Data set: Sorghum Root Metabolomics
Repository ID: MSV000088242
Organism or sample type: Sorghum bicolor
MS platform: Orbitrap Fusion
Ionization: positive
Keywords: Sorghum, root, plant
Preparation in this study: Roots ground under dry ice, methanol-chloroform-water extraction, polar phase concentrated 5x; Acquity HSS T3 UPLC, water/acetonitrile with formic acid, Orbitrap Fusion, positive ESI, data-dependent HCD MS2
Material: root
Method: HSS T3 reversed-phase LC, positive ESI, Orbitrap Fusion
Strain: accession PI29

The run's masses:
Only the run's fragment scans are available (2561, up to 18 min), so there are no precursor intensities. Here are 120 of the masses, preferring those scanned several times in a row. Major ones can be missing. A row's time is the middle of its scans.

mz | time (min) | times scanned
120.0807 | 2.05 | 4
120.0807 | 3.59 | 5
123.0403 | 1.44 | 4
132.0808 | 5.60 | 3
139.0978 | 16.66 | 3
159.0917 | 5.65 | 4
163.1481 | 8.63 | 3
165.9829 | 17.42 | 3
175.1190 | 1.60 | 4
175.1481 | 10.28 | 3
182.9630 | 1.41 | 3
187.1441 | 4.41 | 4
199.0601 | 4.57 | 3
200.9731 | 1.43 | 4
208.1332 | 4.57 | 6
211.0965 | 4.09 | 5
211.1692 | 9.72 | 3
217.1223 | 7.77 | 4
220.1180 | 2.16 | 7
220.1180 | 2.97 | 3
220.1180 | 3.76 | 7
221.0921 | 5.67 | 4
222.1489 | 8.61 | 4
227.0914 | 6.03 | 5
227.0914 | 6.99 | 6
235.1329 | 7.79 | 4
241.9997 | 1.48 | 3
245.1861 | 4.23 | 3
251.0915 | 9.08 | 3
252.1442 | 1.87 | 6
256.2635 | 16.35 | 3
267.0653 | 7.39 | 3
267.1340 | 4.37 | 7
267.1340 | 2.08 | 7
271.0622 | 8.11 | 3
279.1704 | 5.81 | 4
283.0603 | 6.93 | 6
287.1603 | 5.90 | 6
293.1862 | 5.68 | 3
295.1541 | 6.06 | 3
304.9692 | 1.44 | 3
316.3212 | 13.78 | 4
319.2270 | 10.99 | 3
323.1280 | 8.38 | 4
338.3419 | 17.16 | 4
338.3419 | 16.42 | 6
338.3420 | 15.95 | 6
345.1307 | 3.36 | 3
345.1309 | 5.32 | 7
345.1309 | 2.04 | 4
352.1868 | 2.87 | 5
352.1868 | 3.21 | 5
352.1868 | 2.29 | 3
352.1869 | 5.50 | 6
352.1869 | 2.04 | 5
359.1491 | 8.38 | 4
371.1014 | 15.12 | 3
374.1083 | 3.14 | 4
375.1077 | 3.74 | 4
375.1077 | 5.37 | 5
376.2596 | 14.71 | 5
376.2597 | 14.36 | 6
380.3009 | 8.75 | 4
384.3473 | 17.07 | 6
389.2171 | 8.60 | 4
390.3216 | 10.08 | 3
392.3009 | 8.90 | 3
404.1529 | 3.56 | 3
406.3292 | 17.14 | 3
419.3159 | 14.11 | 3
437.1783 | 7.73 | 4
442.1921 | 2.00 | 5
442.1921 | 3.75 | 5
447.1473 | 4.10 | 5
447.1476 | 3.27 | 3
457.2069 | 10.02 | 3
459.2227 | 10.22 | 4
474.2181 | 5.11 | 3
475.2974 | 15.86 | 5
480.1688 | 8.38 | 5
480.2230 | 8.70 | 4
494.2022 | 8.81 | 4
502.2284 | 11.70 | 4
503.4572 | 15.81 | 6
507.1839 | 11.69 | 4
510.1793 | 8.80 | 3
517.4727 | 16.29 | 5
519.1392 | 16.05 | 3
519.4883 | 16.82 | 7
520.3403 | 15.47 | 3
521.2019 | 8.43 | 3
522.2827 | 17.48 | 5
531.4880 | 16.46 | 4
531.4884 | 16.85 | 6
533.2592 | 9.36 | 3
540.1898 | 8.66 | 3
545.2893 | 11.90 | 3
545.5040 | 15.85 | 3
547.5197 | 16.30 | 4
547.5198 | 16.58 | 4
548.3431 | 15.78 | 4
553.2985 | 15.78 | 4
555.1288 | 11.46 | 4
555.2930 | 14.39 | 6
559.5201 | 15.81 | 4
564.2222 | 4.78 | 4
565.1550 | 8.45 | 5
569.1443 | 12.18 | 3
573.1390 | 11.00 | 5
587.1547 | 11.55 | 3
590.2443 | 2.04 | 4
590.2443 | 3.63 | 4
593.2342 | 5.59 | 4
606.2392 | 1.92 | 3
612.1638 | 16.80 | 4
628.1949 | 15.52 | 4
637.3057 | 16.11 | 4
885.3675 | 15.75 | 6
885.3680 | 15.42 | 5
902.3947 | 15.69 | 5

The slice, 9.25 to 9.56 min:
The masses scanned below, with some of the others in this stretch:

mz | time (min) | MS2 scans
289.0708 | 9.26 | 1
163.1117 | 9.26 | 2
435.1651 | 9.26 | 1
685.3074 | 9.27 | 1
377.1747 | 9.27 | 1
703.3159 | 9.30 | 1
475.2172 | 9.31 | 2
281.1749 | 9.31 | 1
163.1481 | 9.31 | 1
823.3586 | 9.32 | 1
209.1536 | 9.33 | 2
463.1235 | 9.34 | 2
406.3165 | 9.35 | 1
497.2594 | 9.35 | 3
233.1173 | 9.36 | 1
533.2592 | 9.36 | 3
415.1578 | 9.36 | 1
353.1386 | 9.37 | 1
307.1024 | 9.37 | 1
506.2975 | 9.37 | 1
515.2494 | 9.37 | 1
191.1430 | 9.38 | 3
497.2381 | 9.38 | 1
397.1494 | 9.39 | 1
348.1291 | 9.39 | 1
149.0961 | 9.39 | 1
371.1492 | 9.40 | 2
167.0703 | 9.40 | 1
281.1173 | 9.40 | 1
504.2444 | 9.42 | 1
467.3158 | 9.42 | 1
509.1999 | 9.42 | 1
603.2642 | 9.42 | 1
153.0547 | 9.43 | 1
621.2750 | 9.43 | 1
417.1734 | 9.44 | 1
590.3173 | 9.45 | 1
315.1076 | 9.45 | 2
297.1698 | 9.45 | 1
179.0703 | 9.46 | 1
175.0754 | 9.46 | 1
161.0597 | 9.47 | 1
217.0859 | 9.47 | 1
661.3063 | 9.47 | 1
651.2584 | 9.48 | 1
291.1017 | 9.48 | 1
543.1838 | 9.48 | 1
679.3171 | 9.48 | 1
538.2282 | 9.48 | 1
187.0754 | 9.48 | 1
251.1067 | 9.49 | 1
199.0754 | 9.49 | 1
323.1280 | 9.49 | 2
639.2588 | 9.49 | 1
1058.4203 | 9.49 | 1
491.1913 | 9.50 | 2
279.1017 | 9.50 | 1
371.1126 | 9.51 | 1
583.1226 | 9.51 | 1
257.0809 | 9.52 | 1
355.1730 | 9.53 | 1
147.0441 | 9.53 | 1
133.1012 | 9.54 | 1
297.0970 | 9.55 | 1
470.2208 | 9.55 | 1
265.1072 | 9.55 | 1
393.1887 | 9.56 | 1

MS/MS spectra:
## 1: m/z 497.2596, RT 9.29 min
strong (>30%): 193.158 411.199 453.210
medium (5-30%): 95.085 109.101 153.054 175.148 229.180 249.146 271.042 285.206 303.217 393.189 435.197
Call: Ion C22H41O12+, likely [M+H]+ of C22H40O12; structure open. A better scan would help confirm this. (p = 0.83).
Peaks:
  m/z 95.085 C7H11+
  m/z 109.101 C8H13+
  m/z 153.054 C8H9O3+
  m/z 175.148 C13H19+
  m/z 193.158 C13H21O+
  m/z 229.180 C13H25O3+
  m/z 285.206 C16H29O4+
  m/z 393.189 C21H29O7+
  m/z 411.199 C21H31O8+

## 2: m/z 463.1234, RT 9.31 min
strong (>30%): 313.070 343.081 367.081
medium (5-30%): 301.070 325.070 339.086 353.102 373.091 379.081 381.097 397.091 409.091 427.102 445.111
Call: Neutral formula C22H22O11 ([M+H]+); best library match Isoscoparin, SMILES COc1cc(-c2cc(=O)c3c(O)c(C4OC(CO)C(O)C(O)C4O)c(O)cc3o2)ccc1O. Could also be Swertiajaponin (COc1cc2oc(-c3ccc(O)c(O)c3)cc(=O)c2c(O)c1C1OC(CO)C(O)C(O)C1O).
Peaks:
  m/z 301.070 C16H13O6+
  m/z 313.070 C17H13O6+
  m/z 325.070 C18H13O6+
  m/z 339.086 C19H15O6+
  m/z 343.081 C18H15O7+
  m/z 353.102 C20H17O6+
  m/z 367.081 C20H15O7+
  m/z 381.097 C21H17O7+
  m/z 397.091 C21H17O8+
  m/z 409.091 C22H17O8+ (3 H2O lost)
  m/z 427.102 C22H19O9+ (2 H2O lost)
  m/z 445.111 C22H21O10+ (H2O lost)

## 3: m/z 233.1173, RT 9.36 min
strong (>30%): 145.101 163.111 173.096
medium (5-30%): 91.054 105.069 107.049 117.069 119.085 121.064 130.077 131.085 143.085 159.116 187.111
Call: Ion C14H17O3+, likely [M+H]+ of C14H16O3; structure open. (p = 0.77).
Peaks:
  m/z 91.054 C7H7+
  m/z 105.069 C8H9+
  m/z 107.049 C7H7O+
  m/z 117.069 C9H9+
  m/z 119.085 C9H11+
  m/z 121.064 C8H9O+
  m/z 131.085 C10H11+
  m/z 143.085 C11H11+ (C3H6O3 lost)
  m/z 145.101 C11H13+ (C3H4O3 lost)
  m/z 159.116 C12H15+ (C2H2O3 lost)
  m/z 163.111 C11H15O+ (C3H2O2 lost)
  m/z 173.096 C12H13O+ (C2H4O2 lost)
  m/z 187.111 C13H15O+ (CH2O2 lost)

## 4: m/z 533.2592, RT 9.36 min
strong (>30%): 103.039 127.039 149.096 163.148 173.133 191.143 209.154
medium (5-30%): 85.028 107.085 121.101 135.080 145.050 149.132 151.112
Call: Ion formula C25H41O12+; adduct and structure open. (p = 1.00).
Peaks:
  m/z 85.028 C4H5O2+
  m/z 103.039 C4H7O3+
  m/z 107.085 C8H11+
  m/z 121.101 C9H13+
  m/z 127.039 C6H7O3+
  m/z 135.080 C9H11O+
  m/z 145.050 C6H9O4+
  m/z 149.096 C10H13O+
  m/z 149.132 C11H17+
  m/z 151.112 C10H15O+
  m/z 163.148 C12H19+
  m/z 173.133 C13H17+
  m/z 191.143 C13H19O+
  m/z 209.154 C13H21O2+

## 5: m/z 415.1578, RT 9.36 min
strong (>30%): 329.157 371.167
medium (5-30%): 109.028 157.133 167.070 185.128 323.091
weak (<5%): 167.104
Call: Ion C17H28NaO10+, likely [M+Na]+ of C17H28O10; structure open. (p = 0.97).
Peaks:
  m/z 109.028 C6H5O2+
  m/z 167.070 C9H11O3+
  m/z 167.104 C8H16NaO2+
  m/z 371.167 C16H28NaO8+ (CO2 lost)

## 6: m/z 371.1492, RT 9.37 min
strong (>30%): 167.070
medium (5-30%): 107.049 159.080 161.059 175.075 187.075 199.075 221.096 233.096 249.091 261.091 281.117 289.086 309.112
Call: Best ion formula, uncertain: C21H23O6+. (p = 0.88).
Chance of each structure for C21H24O7 [M+H-H2O]+:
  Simulanol, COc1cc(C2Oc3c(OC)cc(C=CCO)cc3C2CO)cc(OC)c1O, p=20%
  none of these, p=80%
Peaks:
  m/z 107.049 C7H7O+
  m/z 159.080 C11H11O+
  m/z 161.059 C10H9O2+
  m/z 167.070 C9H11O3+
  m/z 175.075 C11H11O2+
  m/z 187.075 C12H11O2+
  m/z 199.075 C13H11O2+
  m/z 221.096 C16H13O+
  m/z 233.096 C17H13O+
  m/z 249.091 C17H13O2+
  m/z 261.091 C18H13O2+
  m/z 281.117 C18H17O3+ (C3H6O3 lost)
  m/z 289.086 C19H13O3+
  m/z 309.112 C19H17O4+ (C2H6O2 lost)

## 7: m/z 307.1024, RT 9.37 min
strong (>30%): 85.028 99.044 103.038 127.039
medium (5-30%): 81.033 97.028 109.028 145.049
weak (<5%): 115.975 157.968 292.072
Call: Ion formula C12H19O9+; adduct and structure open. (p = 1.00).
Peaks:
  m/z 81.033 C5H5O+
  m/z 85.028 C4H5O2+
  m/z 97.028 C5H5O2+
  m/z 99.044 C5H7O2+
  m/z 103.038 C4H7O3+
  m/z 109.028 C6H5O2+
  m/z 127.039 C6H7O3+
  m/z 145.049 C6H9O4+

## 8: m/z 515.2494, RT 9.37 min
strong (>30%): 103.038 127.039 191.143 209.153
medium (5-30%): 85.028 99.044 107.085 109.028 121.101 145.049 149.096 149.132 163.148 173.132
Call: Ion C25H39O11+, likely [M+H]+ of C25H38O11; structure open. (p = 0.80).
Chance of each structure for C25H38O11 [M+H]+:
  CC1=CC(=O)CC(C)(C)C1C=CC(C)OC1OC(CO)C(O)C(OC(=O)CC(C)(O)CC(=O)O)C1O (in silico), p=8%
  CC1=CC(=O)CC(C)(C)C1C=CC(C)OC1OC(COC(=O)CC(C)(O)CC(=O)O)C(O)C(O)C1O (in silico), p=6%
  none of these, p=86%
Peaks:
  m/z 85.028 C4H5O2+
  m/z 99.044 C5H7O2+
  m/z 103.038 C4H7O3+
  m/z 107.085 C8H11+
  m/z 109.028 C6H5O2+
  m/z 121.101 C9H13+
  m/z 127.039 C6H7O3+
  m/z 145.049 C6H9O4+
  m/z 149.096 C10H13O+
  m/z 149.132 C11H17+
  m/z 163.148 C12H19+
  m/z 173.132 C13H17+
  m/z 191.143 C13H19O+
  m/z 209.153 C13H21O2+

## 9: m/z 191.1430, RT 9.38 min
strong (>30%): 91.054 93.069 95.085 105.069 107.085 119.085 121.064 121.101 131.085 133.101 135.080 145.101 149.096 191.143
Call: Ion formula C13H19O+; adduct and structure open. Possibly formed in the source. (p = 1.00).
Peaks:
  m/z 91.054 C7H7+
  m/z 93.069 C7H9+ (C6H10O lost)
  m/z 95.085 C7H11+ (C6H8O lost)
  m/z 105.069 C8H9+ (C5H10O lost)
  m/z 107.085 C8H11+ (C5H8O lost)
  m/z 119.085 C9H11+ (C4H8O lost)
  m/z 121.064 C8H9O+ (C5H10 lost)
  m/z 121.101 C9H13+ (C4H6O lost)
  m/z 131.085 C10H11+ (C3H8O lost)
  m/z 133.101 C10H13+ (C3H6O lost)
  m/z 135.080 C9H11O+ (C4H8 lost)
  m/z 145.101 C11H13+ (C2H6O lost)
  m/z 149.096 C10H13O+ (C3H6 lost)
  m/z 191.143 precursor

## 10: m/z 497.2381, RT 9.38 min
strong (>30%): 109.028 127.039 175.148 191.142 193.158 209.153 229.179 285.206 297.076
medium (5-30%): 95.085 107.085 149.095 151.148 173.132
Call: Ion formula C25H37O10+; adduct and structure open. This ion alone may not settle the call. (p = 0.94).
Peaks:
  m/z 95.085 C7H11+
  m/z 107.085 C8H11+
  m/z 109.028 C6H5O2+
  m/z 127.039 C6H7O3+
  m/z 149.095 C10H13O+
  m/z 151.148 C11H19+
  m/z 173.132 C13H17+
  m/z 175.148 C13H19+
  m/z 191.142 C13H19O+
  m/z 193.158 C13H21O+
  m/z 209.153 C13H21O2+
  m/z 229.179 C13H25O3+
  m/z 285.206 C16H29O4+

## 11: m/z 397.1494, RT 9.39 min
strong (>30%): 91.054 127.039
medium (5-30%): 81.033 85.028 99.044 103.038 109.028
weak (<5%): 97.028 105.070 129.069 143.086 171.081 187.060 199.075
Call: Ion formula C19H25O9+; adduct and structure open. (p = 0.99).
Peaks:
  m/z 81.033 C5H5O+
  m/z 85.028 C4H5O2+
  m/z 91.054 C7H7+
  m/z 99.044 C5H7O2+
  m/z 103.038 C4H7O3+
  m/z 109.028 C6H5O2+
  m/z 127.039 C6H7O3+

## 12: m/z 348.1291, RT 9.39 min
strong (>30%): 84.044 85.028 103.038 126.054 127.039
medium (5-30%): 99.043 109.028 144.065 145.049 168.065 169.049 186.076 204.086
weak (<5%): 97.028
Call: Ion formula C14H22NO9+; adduct and structure open. (p = 0.98).
Peaks:
  m/z 84.044 C4H6NO+
  m/z 85.028 C4H5O2+
  m/z 97.028 C5H5O2+
  m/z 99.043 C5H7O2+
  m/z 103.038 C4H7O3+
  m/z 109.028 C6H5O2+
  m/z 126.054 C6H8NO2+
  m/z 127.039 C6H7O3+
  m/z 144.065 C6H10NO3+
  m/z 145.049 C6H9O4+
  m/z 168.065 C8H10NO3+
  m/z 169.049 C8H9O4+
  m/z 186.076 C8H12NO4+
  m/z 204.086 C8H14NO5+

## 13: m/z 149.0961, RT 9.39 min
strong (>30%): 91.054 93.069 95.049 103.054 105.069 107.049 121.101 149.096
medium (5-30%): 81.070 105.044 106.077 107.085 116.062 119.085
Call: Ion formula C10H13O+; adduct and structure open. (p = 1.00).
Peaks:
  m/z 81.070 C6H9+ (C4H4O lost)
  m/z 91.054 C7H7+ (C3H6O lost)
  m/z 93.069 C7H9+ (C3H4O lost)
  m/z 95.049 C6H7O+ (C4H6 lost)
  m/z 103.054 C8H7+ (C2H6O lost)
  m/z 105.069 C8H9+ (C2H4O lost)
  m/z 106.077 C8H10+•
  m/z 107.049 C7H7O+ (C3H6 lost)
  m/z 107.085 C8H11+ (C2H2O lost)
  m/z 116.062 C9H8+•
  m/z 119.085 C9H11+ (CH2O lost)
  m/z 121.101 C9H13+ (CO lost)
  m/z 149.096 precursor

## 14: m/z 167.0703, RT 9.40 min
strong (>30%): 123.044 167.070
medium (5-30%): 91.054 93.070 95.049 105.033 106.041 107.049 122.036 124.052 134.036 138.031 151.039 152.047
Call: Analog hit: 4-Allylpyrocatechol | C=CCc1ccc(O)c(O)c1 | [M+H]+ | delta +15.9949 | +O. Ion C9H11O3+, neutral C9H10O3. Reads as an extra oxygen (hydroxylated or oxidized form). The scaffold is a hypothesis.
Peaks:
  m/z 91.054 C7H7+ (C2H4O3 lost)
  m/z 95.049 C6H7O+ (C3H4O2 lost)
  m/z 105.033 C7H5O+ (C2H6O2 lost)
  m/z 106.041 C7H6O+•
  m/z 107.049 C7H7O+ (C2H4O2 lost)
  m/z 122.036 C7H6O2+•
  m/z 123.044 C7H7O2+ (C2H4O lost)
  m/z 124.052 C7H8O2+•
  m/z 151.039 C8H7O3+ (CH4 lost)
  m/z 152.047 C8H8O3+•
  m/z 167.070 precursor

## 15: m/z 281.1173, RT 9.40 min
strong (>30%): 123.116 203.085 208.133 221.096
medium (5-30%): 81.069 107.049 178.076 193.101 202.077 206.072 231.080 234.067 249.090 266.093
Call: Ion formula C18H17O3+; adduct and structure open. (p = 1.00).
Peaks:
  m/z 81.069 C6H9+
  m/z 107.049 C7H7O+
  m/z 178.076 C14H10+•
  m/z 193.101 C15H13+ (C3H4O3 lost)
  m/z 202.077 C16H10+•
  m/z 203.085 C16H11+ (C2H6O3 lost)
  m/z 206.072 C15H10O+•
  m/z 221.096 C16H13O+ (C2H4O2 lost)
  m/z 231.080 C17H11O+
  m/z 234.067 C16H10O2+•
  m/z 249.090 C17H13O2+ (CH4O lost)
  m/z 266.093 C17H14O3+•

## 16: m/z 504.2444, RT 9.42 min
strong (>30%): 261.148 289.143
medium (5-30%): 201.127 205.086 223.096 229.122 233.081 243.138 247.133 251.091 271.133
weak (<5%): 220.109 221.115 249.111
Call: Ion C23H38NO11+, likely [M+NH4]+ of C23H34O11; structure open. (p = 0.97).
Peaks:
  m/z 201.127 C14H17O+
  m/z 205.086 C12H13O3+
  m/z 223.096 C12H15O4+
  m/z 229.122 C15H17O2+
  m/z 233.081 C13H13O4+
  m/z 243.138 C16H19O2+
  m/z 247.133 C15H19O3+
  m/z 251.091 C13H15O5+
  m/z 261.148 C16H21O3+
  m/z 271.133 C17H19O3+

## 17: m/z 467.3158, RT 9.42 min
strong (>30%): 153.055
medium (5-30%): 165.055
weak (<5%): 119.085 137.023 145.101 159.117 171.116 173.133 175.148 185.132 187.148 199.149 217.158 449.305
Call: Ion formula C30H43O4+; adduct and structure open. (p = 0.99).
Peaks:
  m/z 153.055 C8H9O3+
  m/z 165.055 C9H9O3+
  m/z 173.133 C13H17+
  m/z 175.148 C13H19+

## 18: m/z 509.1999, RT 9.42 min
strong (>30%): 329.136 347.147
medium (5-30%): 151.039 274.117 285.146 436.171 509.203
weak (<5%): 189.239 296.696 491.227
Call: Appears at about the same time as scan 16, and the two masses fit one molecule, C23H34O11, as [M+NH4]+ there and [M+Na]+ here. That would make the ion C23H34NaO11+.

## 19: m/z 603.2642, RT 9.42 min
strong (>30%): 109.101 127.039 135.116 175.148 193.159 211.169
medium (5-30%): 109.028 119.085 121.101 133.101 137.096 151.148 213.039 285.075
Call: Ion formula C28H43O14+; adduct and structure open. (p = 0.95).
Peaks:
  m/z 109.028 C6H5O2+
  m/z 109.101 C8H13+
  m/z 119.085 C9H11+
  m/z 121.101 C9H13+
  m/z 127.039 C6H7O3+
  m/z 133.101 C10H13+
  m/z 135.116 C10H15+
  m/z 137.096 C9H13O+
  m/z 151.148 C11H19+
  m/z 175.148 C13H19+
  m/z 193.159 C13H21O+
  m/z 211.169 C13H23O2+
  m/z 213.039 C9H9O6+
  m/z 285.075 C16H13O5+

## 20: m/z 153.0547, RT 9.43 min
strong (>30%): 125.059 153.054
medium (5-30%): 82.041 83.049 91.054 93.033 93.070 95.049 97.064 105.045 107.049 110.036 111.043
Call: Ion formula C8H9O3+; adduct and structure open. (p = 1.00).
Peaks:
  m/z 83.049 C5H7O+ (C3H2O2 lost)
  m/z 91.054 C7H7+ (CH2O3 lost)
  m/z 93.033 C6H5O+ (C2H4O2 lost)
  m/z 95.049 C6H7O+ (C2H2O2 lost)
  m/z 97.064 C6H9O+ (C2O2 lost)
  m/z 107.049 C7H7O+ (CH2O2 lost)
  m/z 110.036 C6H6O2+•
  m/z 111.043 C6H7O2+ (C2H2O lost)
  m/z 125.059 C7H9O2+ (CO lost)
  m/z 153.054 precursor

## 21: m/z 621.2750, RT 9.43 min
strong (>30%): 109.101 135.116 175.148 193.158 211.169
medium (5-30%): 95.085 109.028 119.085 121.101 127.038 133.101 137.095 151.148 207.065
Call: Ion formula C28H45O15+; adduct and structure open. (p = 0.93).
Peaks:
  m/z 95.085 C7H11+
  m/z 109.028 C6H5O2+
  m/z 109.101 C8H13+
  m/z 119.085 C9H11+
  m/z 121.101 C9H13+
  m/z 127.038 C6H7O3+
  m/z 133.101 C10H13+
  m/z 135.116 C10H15+
  m/z 137.095 C9H13O+
  m/z 151.148 C11H19+
  m/z 175.148 C13H19+
  m/z 193.158 C13H21O+
  m/z 207.065 C11H11O4+
  m/z 211.169 C13H23O2+

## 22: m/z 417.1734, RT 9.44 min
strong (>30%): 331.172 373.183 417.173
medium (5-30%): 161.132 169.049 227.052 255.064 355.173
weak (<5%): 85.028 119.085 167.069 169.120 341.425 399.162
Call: Ion C17H30NaO10+, likely [M+Na]+ of C17H30O10; structure open. (p = 0.95). Likely class: Fatty Acyls.
Peaks:
  m/z 119.085 C9H11+
  m/z 161.132 C12H17+
  m/z 169.049 C8H9O4+
  m/z 169.120 C8H18NaO2+
  m/z 227.052 C8H12NaO6+
  m/z 331.172 C14H28NaO7+ (C3H2O3 lost)
  m/z 373.183 C16H30NaO8+ (CO2 lost)
  m/z 399.162 C17H28NaO9+ (H2O lost)
  m/z 417.173 precursor

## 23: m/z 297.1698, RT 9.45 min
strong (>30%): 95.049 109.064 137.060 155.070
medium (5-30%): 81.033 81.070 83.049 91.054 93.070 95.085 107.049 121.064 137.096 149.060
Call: Ion formula C16H25O5+; adduct and structure open. (p = 0.99).
Peaks:
  m/z 81.033 C5H5O+
  m/z 81.070 C6H9+
  m/z 83.049 C5H7O+
  m/z 91.054 C7H7+
  m/z 93.070 C7H9+
  m/z 95.049 C6H7O+
  m/z 95.085 C7H11+
  m/z 107.049 C7H7O+
  m/z 109.064 C7H9O+
  m/z 121.064 C8H9O+
  m/z 137.060 C8H9O2+
  m/z 137.096 C9H13O+
  m/z 149.060 C9H9O2+
  m/z 155.070 C8H11O3+

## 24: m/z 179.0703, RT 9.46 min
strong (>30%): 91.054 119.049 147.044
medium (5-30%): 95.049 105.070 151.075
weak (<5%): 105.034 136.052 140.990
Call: [M+H]+ of C10H10O3; a weak lead is Methyl 4-hydroxycinnamate, COC(=O)C=Cc1ccc(O)cc1 or something close to it. (p = 0.65).
Chance of each structure for C10H10O3 [M+H]+:
  Methyl 4-hydroxycinnamate, COC(=O)C=Cc1ccc(O)cc1, p=36%
  none of these, p=64%
Peaks:
  m/z 91.054 C7H7+ (C3H4O3 lost)
  m/z 95.049 C6H7O+ (C4H4O2 lost)
  m/z 105.034 C7H5O+ (C3H6O2 lost)
  m/z 105.070 C8H9+ (C2H2O3 lost)
  m/z 119.049 C8H7O+ (C2H4O2 lost)
  m/z 147.044 C9H7O2+ (CH4O lost)
  m/z 151.075 C9H11O2+ (CO lost)

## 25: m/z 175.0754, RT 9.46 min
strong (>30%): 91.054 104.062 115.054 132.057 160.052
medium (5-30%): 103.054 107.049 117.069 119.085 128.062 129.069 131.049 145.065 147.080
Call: Ion formula C11H11O2+; adduct and structure open. (p = 1.00).
Peaks:
  m/z 91.054 C7H7+ (C4H4O2 lost)
  m/z 103.054 C8H7+ (C3H4O2 lost)
  m/z 104.062 C8H8+•
  m/z 107.049 C7H7O+ (C4H4O lost)
  m/z 115.054 C9H7+ (C2H4O2 lost)
  m/z 117.069 C9H9+ (C2H2O2 lost)
  m/z 119.085 C9H11+ (C2O2 lost)
  m/z 128.062 C10H8+•
  m/z 129.069 C10H9+ (CH2O2 lost)
  m/z 131.049 C9H7O+ (C2H4O lost)
  m/z 132.057 C9H8O+•
  m/z 145.065 C10H9O+ (CH2O lost)
  m/z 147.080 C10H11O+ (CO lost)
  m/z 160.052 C10H8O2+•

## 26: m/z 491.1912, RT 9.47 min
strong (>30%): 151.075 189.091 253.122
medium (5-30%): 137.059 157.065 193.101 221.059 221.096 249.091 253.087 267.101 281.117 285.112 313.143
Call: Best ion formula, uncertain: C25H31O10+. (p = 0.78).
Peaks:
  m/z 137.059 C8H9O2+
  m/z 151.075 C9H11O2+
  m/z 157.065 C11H9O+
  m/z 189.091 C12H13O2+
  m/z 193.101 C15H13+
  m/z 221.059 C15H9O2+
  m/z 221.096 C16H13O+
  m/z 249.091 C17H13O2+
  m/z 253.122 C17H17O2+
  m/z 267.101 C17H15O3+
  m/z 281.117 C18H17O3+
  m/z 285.112 C17H17O4+
  m/z 313.143 C19H21O4+

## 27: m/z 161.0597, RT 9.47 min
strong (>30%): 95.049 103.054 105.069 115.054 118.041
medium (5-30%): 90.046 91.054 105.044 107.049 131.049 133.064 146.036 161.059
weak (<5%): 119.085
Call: Ion formula C10H9O2+; adduct and structure open. (p = 1.00).
Peaks:
  m/z 90.046 C7H6+•
  m/z 91.054 C7H7+ (C3H2O2 lost)
  m/z 95.049 C6H7O+ (C4H2O lost)
  m/z 103.054 C8H7+ (C2H2O2 lost)
  m/z 105.069 C8H9+ (C2O2 lost)
  m/z 107.049 C7H7O+ (C3H2O lost)
  m/z 115.054 C9H7+ (CH2O2 lost)
  m/z 118.041 C8H6O+•
  m/z 131.049 C9H7O+ (CH2O lost)
  m/z 133.064 C9H9O+ (CO lost)
  m/z 146.036 C9H6O2+•
  m/z 161.059 precursor

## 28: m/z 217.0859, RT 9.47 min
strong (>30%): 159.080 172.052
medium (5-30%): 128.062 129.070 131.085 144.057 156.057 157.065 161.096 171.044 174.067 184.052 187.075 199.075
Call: Ion formula C13H13O3+; adduct and structure open. Possibly formed in the source. (p = 1.00).
Peaks:
  m/z 128.062 C10H8+•
  m/z 129.070 C10H9+ (C3H4O3 lost)
  m/z 131.085 C10H11+ (C3H2O3 lost)
  m/z 144.057 C10H8O+•
  m/z 156.057 C11H8O+•
  m/z 157.065 C11H9O+ (C2H4O2 lost)
  m/z 159.080 C11H11O+ (C2H2O2 lost)
  m/z 161.096 C11H13O+ (C2O2 lost)
  m/z 171.044 C11H7O2+ (C2H6O lost)
  m/z 172.052 C11H8O2+•
  m/z 187.075 C12H11O2+ (CH2O lost)
  m/z 199.075 C13H11O2+ (H2O lost)

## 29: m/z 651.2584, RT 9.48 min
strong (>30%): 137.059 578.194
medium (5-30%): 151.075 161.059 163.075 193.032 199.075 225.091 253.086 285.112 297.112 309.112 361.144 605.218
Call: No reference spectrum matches. No formula scored well. Fragments with one fitting formula: 151.075 C9H11O2+, 137.059 C8H9O2+.

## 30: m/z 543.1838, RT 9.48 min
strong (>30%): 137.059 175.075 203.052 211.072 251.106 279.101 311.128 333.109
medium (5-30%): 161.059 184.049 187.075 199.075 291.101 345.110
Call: [M+Na]+ of C26H32O11; a weak lead is COc1cc(C2Oc3c(OC)cc(C=CCOC4OC(CO)C(O)C(O)C4O)cc3C2CO)ccc1O or something close to it. (p = 0.52).
Chance of each structure for C26H32O11 [M+Na]+:
  COc1cc(C2Oc3c(OC)cc(C=CCOC4OC(CO)C(O)C(O)C4O)cc3C2CO)ccc1O, p=35%
  Dehydrodiconiferyl alcohol 4-O-beta-D-glucopyranoside, COc1cc(C2Oc3c(OC)cc(C=CCO)cc3C2CO)ccc1OC1OC(CO)C(O)C(O)C1O, p=8%
  none of these, p=57%
Peaks:
  m/z 137.059 C8H9O2+
  m/z 161.059 C10H9O2+
  m/z 175.075 C11H11O2+
  m/z 184.049 C10H9NaO2+•
  m/z 187.075 C12H11O2+
  m/z 199.075 C13H11O2+
  m/z 203.052 C6H12NaO6+
  m/z 211.072 C12H12NaO2+
  m/z 251.106 C17H15O2+
  m/z 279.101 C18H15O3+
  m/z 291.101 C19H15O3+
  m/z 311.128 C19H19O4+
  m/z 333.109 C19H18NaO4+
  m/z 345.110 C20H18NaO4+

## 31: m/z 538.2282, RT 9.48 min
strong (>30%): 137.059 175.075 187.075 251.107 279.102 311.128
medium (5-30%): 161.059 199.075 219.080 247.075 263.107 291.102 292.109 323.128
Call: Comes out with scan 30, and together they fit one molecule, C26H32O11, as [M+Na]+ there and [M+NH4]+ here. Going by this scan only: [M+NH4]+ of C26H32O11; a weak lead is Dehydrodiconiferyl alcohol 4-O-beta-D-glucopyranoside, COc1cc(C2Oc3c(OC)cc(C=CCO)cc3C2CO)ccc1OC1OC(CO)C(O)C(O)C1O or something close to it. (p = 0.64).
Peaks:
  m/z 137.059 C8H9O2+
  m/z 161.059 C10H9O2+
  m/z 175.075 C11H11O2+
  m/z 187.075 C12H11O2+
  m/z 199.075 C13H11O2+
  m/z 219.080 C16H11O+
  m/z 247.075 C17H11O2+
  m/z 251.107 C17H15O2+
  m/z 279.102 C18H15O3+
  m/z 291.102 C19H15O3+

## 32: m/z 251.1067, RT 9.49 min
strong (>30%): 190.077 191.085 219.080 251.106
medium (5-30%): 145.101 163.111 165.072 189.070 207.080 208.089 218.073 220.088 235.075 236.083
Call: Ion C17H15O2+, likely [M+H]+ of C17H14O2; structure open. (p = 0.76).
Peaks:
  m/z 189.070 C15H9+ (C2H6O2 lost)
  m/z 190.077 C15H10+•
  m/z 191.085 C15H11+ (C2H4O2 lost)
  m/z 207.080 C15H11O+ (C2H4O lost)
  m/z 218.073 C16H10O+•
  m/z 219.080 C16H11O+ (CH4O lost)
  m/z 220.088 C16H12O+•
  m/z 235.075 C16H11O2+ (CH4 lost)
  m/z 236.083 C16H12O2+•
  m/z 251.106 precursor

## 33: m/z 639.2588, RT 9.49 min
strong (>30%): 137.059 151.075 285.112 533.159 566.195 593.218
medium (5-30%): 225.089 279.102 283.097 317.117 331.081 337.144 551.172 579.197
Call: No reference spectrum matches. No formula scored well. Fragments with one fitting formula: 151.075 C9H11O2+, 137.059 C8H9O2+.

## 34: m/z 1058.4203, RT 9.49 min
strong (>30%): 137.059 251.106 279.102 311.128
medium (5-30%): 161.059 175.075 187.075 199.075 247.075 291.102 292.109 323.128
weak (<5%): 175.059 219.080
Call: Comes out with scan 30, and together they fit one molecule, C26H32O11, as [M+Na]+ there and [2M+NH4]+ here. That would make the ion C52H68NO22+.
Peaks:
  m/z 137.059 C8H9O2+
  m/z 161.059 C10H9O2+
  m/z 175.075 C11H11O2+
  m/z 187.075 C12H11O2+
  m/z 199.075 C13H11O2+
  m/z 247.075 C17H11O2+
  m/z 251.106 C17H15O2+
  m/z 279.102 C18H15O3+

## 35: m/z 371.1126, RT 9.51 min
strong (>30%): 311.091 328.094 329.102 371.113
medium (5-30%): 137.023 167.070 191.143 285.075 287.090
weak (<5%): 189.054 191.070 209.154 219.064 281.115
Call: Ion formula C20H19O7+; adduct and structure open.

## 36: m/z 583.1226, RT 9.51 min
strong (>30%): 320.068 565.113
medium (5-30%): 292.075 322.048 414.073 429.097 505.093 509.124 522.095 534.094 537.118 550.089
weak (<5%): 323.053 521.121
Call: Best ion formula, uncertain: C32H23O11+.

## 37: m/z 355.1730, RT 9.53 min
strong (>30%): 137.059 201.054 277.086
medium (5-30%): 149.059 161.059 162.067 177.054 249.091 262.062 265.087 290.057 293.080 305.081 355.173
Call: Reads as calcium adduct ion (CaC16H31N2O2S+). (p = 0.64)

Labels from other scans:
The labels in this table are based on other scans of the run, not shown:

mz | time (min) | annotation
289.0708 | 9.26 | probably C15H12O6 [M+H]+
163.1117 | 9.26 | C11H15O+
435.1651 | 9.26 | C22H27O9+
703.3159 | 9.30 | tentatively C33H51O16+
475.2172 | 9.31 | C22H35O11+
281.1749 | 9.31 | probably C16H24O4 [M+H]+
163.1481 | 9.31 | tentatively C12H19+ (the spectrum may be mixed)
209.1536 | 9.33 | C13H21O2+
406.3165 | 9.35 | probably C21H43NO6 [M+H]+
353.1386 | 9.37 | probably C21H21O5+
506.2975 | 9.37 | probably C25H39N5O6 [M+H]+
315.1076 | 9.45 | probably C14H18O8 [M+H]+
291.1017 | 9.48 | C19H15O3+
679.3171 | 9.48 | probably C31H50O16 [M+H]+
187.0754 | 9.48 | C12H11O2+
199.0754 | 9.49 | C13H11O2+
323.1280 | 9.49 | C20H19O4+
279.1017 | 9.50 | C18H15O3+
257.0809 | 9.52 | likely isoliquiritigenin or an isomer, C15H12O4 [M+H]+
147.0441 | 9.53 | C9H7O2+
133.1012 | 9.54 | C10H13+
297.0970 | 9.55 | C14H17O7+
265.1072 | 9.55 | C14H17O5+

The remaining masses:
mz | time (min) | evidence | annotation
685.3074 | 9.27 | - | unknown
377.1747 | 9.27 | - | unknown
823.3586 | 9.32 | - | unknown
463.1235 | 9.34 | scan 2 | putatively Isoscoparin or an isomer, C22H22O11 [M+H]+
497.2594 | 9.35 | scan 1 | probably C22H40O12 [M+H]+
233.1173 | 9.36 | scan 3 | probably C14H16O3 [M+H]+
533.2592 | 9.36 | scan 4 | C25H41O12+
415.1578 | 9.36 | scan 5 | probably C17H28O10 [M+Na]+
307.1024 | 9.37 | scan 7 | C12H19O9+
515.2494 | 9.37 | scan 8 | probably C25H38O11 [M+H]+
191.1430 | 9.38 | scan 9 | C13H19O+
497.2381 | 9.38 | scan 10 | probably C25H37O10+
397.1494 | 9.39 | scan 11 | C19H25O9+
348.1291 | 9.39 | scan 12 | C14H22NO9+
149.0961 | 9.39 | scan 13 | C10H13O+
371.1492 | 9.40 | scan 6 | tentatively C21H23O6+
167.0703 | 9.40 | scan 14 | probably C9H10O3 [M+H]+
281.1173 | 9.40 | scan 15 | C18H17O3+
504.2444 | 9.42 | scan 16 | probably C23H34O11 [M+NH4]+
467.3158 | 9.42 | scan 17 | C30H43O4+
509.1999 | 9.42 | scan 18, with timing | probably [M+Na]+ of the molecule that gives 504.2444 (C23H34O11)
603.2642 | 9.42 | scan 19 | C28H43O14+
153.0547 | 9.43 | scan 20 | C8H9O3+
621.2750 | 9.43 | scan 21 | C28H45O15+
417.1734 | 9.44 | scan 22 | probably C17H30O10 [M+Na]+
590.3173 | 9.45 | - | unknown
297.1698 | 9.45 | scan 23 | C16H25O5+
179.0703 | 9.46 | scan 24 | tentatively Methyl 4-hydroxycinnamate or an isomer, C10H10O3 [M+H]+
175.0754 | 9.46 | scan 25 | C11H11O2+
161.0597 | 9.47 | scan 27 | C10H9O2+
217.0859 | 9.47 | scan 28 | C13H13O3+
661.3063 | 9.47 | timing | probably [M+H-H2O]+ of the molecule that gives 679.3171 (C31H50O16)
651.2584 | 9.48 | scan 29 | unknown
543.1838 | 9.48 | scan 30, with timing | tentatively COc1cc(C2Oc3c(OC)cc(C=CCOC4OC(CO)C(O)C(O)C4O)cc3C2CO)ccc1O or an isomer, C26H32O11 [M+Na]+, though it may just be [M+Na]+ of the molecule that gives 538.2282 (C26H32O11)
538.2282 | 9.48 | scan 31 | tentatively Dehydrodiconiferyl alcohol 4-O-beta-D-glucopyranoside or an isomer, C26H32O11 [M+NH4]+
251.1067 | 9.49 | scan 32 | probably C17H14O2 [M+H]+
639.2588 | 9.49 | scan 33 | unknown
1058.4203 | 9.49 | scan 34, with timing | probably [2M+NH4]+ of the molecule that gives 538.2282 (C26H32O11)
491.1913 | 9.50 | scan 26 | tentatively C25H31O10+
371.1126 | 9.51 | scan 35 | probably C20H19O7+
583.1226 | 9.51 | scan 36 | tentatively C32H23O11+
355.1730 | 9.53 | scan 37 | probably a calcium adduct ion
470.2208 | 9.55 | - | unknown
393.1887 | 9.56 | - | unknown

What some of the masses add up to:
- At 9.42 min, 2 masses probably come from one molecule, C23H34O11: 504.2444 [M+NH4]+ and 509.1999 [M+Na]+.
- At 9.48 min, 2 masses probably come from one molecule, C31H50O16: 679.3171 [M+H]+ and 661.3063 [M+H-H2O]+.
- At 9.48 min, 2 masses probably come from one molecule, tentatively Dehydrodiconiferyl alcohol 4-O-beta-D-glucopyranoside or an isomer (C26H32O11): 538.2282 [M+NH4]+ and 1058.4203 [2M+NH4]+.